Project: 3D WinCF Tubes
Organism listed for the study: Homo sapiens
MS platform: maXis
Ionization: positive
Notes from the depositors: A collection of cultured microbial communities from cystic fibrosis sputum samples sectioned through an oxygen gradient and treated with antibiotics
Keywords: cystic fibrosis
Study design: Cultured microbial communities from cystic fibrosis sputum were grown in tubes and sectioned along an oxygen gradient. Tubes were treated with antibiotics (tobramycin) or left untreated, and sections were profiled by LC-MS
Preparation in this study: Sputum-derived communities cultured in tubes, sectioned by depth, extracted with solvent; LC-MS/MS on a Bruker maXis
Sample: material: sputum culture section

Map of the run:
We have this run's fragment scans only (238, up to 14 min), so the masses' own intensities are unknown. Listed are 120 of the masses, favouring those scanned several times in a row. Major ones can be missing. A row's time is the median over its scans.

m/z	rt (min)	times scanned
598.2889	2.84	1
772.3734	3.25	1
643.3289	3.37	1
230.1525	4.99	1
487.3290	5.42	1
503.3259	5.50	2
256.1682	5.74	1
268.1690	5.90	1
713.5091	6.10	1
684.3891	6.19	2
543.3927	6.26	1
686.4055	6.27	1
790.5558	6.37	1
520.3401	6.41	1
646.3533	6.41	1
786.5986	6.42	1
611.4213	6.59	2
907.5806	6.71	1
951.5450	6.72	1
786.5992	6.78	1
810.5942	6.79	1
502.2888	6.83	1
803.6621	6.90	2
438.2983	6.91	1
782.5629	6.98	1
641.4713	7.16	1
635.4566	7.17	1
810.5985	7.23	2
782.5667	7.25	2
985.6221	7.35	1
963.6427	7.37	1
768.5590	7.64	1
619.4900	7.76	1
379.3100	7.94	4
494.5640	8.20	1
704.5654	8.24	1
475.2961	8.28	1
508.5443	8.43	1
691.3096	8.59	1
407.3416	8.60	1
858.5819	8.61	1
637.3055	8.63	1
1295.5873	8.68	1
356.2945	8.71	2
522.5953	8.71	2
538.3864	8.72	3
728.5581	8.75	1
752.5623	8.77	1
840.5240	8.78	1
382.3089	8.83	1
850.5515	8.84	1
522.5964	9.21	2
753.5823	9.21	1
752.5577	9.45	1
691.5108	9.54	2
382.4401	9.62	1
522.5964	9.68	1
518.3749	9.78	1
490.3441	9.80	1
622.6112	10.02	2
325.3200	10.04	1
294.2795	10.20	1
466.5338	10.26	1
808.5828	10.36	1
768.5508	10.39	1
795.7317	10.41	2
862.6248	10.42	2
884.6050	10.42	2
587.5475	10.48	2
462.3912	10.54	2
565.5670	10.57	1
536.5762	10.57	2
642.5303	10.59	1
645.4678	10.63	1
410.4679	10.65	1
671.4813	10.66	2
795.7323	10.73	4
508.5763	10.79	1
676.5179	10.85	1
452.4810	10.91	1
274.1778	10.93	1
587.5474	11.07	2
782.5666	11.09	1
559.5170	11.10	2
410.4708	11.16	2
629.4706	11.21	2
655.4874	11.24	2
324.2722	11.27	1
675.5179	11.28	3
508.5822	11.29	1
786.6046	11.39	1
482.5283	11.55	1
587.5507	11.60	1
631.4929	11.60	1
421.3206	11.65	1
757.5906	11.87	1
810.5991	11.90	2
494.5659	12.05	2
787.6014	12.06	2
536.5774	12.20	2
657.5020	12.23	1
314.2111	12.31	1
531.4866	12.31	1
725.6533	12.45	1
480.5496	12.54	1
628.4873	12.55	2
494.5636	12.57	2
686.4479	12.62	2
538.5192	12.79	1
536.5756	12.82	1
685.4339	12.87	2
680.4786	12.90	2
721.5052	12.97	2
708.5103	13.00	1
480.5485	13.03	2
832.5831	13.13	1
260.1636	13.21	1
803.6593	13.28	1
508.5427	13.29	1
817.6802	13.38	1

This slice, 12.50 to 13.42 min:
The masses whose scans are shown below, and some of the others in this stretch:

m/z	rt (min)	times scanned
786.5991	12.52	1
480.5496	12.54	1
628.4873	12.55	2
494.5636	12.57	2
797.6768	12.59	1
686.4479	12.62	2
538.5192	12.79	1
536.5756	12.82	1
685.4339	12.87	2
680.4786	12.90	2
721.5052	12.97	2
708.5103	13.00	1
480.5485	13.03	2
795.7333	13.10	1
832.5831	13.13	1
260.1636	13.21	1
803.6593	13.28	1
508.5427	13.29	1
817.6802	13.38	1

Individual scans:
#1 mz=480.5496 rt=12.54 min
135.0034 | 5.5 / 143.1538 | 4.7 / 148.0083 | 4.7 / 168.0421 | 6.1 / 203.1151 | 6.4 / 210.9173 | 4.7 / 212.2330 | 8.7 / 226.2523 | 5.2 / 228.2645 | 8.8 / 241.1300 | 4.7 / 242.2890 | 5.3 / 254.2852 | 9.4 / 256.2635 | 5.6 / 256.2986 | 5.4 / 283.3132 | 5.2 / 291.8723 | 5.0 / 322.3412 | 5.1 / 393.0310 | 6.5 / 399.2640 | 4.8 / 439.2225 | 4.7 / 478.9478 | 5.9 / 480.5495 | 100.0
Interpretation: Tentative composition C33H70N+.

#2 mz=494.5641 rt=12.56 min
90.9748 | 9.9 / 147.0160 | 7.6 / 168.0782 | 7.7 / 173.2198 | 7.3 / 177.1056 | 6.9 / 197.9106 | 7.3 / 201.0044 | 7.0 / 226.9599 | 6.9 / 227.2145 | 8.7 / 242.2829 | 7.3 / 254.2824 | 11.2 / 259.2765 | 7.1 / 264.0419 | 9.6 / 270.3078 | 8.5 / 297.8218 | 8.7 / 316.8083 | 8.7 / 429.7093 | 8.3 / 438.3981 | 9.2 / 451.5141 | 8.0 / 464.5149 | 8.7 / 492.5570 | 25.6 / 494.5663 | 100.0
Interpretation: Tentative composition C34H72N+. A better scan would help confirm this.

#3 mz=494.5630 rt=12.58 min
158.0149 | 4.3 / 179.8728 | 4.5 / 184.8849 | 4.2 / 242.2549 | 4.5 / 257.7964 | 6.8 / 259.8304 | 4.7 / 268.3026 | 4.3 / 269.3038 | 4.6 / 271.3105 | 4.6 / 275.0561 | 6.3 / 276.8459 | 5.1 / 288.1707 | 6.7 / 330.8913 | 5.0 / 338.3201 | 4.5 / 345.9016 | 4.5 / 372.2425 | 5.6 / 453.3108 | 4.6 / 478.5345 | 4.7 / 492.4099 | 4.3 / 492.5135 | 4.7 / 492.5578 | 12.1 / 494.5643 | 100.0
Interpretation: Tentative composition C34H72N+. A better scan would help confirm this.

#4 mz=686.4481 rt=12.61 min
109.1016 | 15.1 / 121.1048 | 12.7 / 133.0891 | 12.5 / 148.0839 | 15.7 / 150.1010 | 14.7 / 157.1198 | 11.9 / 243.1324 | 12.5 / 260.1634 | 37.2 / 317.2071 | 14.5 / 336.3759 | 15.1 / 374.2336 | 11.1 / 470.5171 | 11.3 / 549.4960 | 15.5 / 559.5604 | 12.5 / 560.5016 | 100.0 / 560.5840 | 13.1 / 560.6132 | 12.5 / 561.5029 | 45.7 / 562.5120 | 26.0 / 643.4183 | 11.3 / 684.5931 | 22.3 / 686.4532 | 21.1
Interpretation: Low-mass fragments fit 109.1016 C8H13+. No formula scored well. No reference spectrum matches.

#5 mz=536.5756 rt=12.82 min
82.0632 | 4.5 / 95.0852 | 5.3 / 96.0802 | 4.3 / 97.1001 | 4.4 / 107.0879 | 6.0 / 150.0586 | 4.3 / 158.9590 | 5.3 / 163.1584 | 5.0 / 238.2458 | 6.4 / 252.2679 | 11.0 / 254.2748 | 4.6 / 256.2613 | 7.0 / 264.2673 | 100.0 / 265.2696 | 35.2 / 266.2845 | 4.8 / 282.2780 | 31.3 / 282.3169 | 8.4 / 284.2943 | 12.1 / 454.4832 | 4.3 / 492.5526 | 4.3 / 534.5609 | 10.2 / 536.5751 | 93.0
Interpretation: Tentative composition C36H74NO+. Estimated probability 0.65.
Fragment ions:
- 536.5751 = C36H74NO+ (precursor)
- 492.5526 = C34H70N+ (C2H4O lost)
- 284.2943 = C18H38NO+
- 282.3169 = C19H40N+
- 282.2780 = C18H36NO+
- 266.2845 = C18H36N+
- 264.2673 = C18H34N+
- 256.2613 = C16H34NO+
- 252.2679 = C17H34N+
- 97.1001 = C7H13+
- 96.0802 = C6H10N+
- 95.0852 = C7H11+

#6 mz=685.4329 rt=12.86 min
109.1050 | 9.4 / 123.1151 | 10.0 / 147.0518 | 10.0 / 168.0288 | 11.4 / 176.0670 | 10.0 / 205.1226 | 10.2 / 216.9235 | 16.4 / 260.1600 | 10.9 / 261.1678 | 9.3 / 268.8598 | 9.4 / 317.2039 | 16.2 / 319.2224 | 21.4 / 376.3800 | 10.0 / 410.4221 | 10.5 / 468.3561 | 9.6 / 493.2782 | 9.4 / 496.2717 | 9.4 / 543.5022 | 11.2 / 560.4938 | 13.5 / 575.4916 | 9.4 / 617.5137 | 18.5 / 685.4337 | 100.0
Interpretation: Tentative composition C42H63NaO4P+. Another ion of the same compound would help confirm this.

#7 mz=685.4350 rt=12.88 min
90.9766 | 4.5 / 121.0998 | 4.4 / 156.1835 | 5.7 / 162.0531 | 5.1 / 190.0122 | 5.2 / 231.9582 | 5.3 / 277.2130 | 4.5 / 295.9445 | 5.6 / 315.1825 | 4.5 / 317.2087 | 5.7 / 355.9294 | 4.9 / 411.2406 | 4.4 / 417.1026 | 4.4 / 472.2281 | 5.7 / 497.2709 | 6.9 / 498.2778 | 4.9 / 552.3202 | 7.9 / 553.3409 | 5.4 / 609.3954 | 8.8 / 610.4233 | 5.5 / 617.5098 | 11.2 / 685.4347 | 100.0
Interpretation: Tentative composition C42H63NaO4P+. Another ion of the same compound would help confirm this.

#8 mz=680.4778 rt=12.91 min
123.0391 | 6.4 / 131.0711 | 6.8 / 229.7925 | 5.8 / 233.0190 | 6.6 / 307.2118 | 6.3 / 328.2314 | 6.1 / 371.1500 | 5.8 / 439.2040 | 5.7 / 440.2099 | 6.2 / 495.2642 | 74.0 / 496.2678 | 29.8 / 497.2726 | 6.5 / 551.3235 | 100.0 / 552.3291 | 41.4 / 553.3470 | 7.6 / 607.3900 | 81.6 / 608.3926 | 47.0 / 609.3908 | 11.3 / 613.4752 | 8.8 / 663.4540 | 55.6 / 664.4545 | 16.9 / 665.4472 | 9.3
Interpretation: Likely Tris(2,4-di-tert-butylphenyl)phosphate, CC(C)(C)c1ccc(OP(=O)(Oc2ccc(C(C)(C)C)cc2C(C)(C)C)Oc2ccc(C(C)(C)C)cc2C(C)(C)C)c(C(C)(C)C)c1 (C42H63O4P, [M+NH4]+). Estimated probability 0.72. Likely class: Organic phosphoric acids and derivatives.
Chance of each structure for C42H63O4P [M+NH4]+:
- Tris(2,4-di-tert-butylphenyl)phosphate, CC(C)(C)c1ccc(OP(=O)(Oc2ccc(C(C)(C)C)cc2C(C)(C)C)Oc2ccc(C(C)(C)C)cc2C(C)(C)C)c(C(C)(C)C)c1 72%
- none of these 28%
Fragment ions:
- 663.4540 = C42H64O4P+ (NH3 lost)
- 613.4752 = C39H66O3P+ (C3HNO lost)
- 607.3900 = C38H56O4P+ (C4H11N lost)
- 553.3470 = C34H50O4P+
- 551.3235 = C34H48O4P+
- 495.2642 = C30H40O4P+
- 439.2040 = C26H32O4P+

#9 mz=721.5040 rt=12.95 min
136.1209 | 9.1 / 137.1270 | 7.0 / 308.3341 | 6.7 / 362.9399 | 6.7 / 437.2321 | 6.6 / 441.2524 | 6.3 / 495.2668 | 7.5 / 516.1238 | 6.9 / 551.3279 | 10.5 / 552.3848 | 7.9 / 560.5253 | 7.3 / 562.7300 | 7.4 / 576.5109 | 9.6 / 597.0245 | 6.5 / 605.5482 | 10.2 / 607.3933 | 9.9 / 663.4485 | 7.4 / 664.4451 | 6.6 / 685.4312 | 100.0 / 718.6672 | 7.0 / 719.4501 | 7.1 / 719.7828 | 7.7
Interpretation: Tentative composition C44H70N2O4P+. Another ion of the same compound would help confirm this. Much of the strong signal is not assigned to this ion.

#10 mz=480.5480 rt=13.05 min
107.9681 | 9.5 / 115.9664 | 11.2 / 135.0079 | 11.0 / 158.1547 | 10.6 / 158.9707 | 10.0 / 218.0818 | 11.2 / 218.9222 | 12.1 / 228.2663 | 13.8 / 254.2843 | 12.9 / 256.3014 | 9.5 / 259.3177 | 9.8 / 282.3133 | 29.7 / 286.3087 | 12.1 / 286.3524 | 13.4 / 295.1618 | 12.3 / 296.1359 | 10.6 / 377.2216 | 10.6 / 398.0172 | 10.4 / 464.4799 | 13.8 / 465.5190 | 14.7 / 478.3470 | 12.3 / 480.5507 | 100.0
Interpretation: Tentative composition C33H70N+. A better scan would help confirm this.

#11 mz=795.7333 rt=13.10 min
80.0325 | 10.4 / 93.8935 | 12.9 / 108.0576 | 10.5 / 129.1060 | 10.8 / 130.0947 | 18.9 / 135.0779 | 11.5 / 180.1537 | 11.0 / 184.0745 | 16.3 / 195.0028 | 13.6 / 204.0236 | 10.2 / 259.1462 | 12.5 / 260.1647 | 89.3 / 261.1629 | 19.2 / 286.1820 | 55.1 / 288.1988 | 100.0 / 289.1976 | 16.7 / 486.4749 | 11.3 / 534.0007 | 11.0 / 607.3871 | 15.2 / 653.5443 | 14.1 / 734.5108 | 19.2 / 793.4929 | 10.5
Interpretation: No formula scored well. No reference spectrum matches.

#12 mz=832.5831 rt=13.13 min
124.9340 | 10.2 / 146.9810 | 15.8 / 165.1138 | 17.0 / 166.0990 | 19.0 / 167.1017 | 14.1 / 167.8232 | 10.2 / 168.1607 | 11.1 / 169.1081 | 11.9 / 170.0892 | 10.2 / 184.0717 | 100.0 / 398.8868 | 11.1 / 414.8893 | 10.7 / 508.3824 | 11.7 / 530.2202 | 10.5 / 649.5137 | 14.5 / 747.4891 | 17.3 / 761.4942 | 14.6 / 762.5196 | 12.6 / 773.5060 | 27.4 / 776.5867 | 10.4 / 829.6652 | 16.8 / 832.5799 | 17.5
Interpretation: Tentative composition C48H83NO8P+. Estimated probability 0.75. Likely class: Glycerophospholipids.
Fragment ions:
- 832.5799 = C48H83NO8P+ (precursor)
- 776.5867 = C46H83NO6P+ (C2O2 lost)
- 773.5060 = C45H74O8P+ (C3H9N lost)
- 762.5196 = C47H73NO5P+
- 747.4891 = C43H72O8P+ (C5H11N lost)

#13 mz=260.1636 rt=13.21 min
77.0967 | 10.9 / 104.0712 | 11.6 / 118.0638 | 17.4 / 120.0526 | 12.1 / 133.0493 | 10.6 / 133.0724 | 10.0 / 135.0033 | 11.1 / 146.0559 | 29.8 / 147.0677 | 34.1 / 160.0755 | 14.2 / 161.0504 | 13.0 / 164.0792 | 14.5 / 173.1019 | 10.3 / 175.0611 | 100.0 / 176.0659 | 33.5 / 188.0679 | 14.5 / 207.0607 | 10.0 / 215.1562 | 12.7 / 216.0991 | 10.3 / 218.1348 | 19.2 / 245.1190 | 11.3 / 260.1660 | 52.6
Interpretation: Likely formula C16H21NO2 ([M+H]+, ion C16H22NO2+).

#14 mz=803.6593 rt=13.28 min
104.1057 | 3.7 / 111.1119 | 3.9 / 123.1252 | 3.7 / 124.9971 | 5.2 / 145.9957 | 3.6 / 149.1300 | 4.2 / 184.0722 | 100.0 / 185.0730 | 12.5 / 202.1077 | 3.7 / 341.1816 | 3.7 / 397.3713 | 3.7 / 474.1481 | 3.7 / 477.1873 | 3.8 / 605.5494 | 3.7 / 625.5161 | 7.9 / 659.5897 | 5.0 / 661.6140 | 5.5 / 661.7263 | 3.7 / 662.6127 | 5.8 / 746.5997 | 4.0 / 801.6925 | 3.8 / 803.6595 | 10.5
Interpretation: Tentative composition C45H92N2O7P+. A better scan would help confirm this. Estimated probability 0.81.
Fragment ions:
- 803.6595 = C45H92N2O7P+ (precursor)
- 746.5997 = C42H85NO7P+ (C3H7N lost)
- 124.9971 = C4HN2O3+

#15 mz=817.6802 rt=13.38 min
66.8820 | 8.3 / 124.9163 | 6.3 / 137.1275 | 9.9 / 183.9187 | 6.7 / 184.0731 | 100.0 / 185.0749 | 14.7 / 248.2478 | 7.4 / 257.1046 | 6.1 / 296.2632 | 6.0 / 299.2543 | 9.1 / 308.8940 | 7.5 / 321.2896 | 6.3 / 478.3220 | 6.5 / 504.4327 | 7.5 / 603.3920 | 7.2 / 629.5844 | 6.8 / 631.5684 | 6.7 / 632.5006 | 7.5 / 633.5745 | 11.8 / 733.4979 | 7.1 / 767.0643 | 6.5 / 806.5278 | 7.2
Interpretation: Tentatively the lipid PC O-38:2 (C46H90NO7P, [M+NH4]+). Estimated probability 0.68.
Fragment ions:
- 632.5006 = C35H71NO6P+

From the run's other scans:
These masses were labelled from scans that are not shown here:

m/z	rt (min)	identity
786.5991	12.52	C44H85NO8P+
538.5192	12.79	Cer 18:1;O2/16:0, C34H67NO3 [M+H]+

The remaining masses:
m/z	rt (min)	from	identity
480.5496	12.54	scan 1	tentatively C33H70N+
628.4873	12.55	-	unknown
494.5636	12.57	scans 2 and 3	tentatively C34H72N+
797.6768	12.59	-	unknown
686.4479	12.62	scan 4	unknown
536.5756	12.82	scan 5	tentatively C36H74NO+
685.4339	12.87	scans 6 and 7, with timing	probably [M+Na]+ of the molecule that gives 680.4786 (likely Tris(2,4-di-tert-butylphenyl)phosphate), usually a lab contaminant
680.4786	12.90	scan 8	likely Tris(2,4-di-tert-butylphenyl)phosphate, C42H63O4P [M+NH4]+, usually a lab contaminant
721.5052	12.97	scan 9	tentatively C44H70N2O4P+ (the spectrum may be mixed)
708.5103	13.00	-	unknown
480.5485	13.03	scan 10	tentatively C33H70N+
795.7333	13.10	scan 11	unknown
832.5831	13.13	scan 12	tentatively C48H83NO8P+
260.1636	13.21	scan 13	probably C16H21NO2 [M+H]+
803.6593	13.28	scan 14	tentatively C45H92N2O7P+
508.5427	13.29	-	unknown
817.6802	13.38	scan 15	tentatively PC O-38:2, C46H90NO7P [M+NH4]+

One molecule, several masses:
- At 12.90 min, 2 masses probably come from one molecule, likely Tris(2,4-di-tert-butylphenyl)phosphate (C42H63O4P), usually a lab contaminant: 680.4786 [M+NH4]+ and 685.4339 [M+Na]+.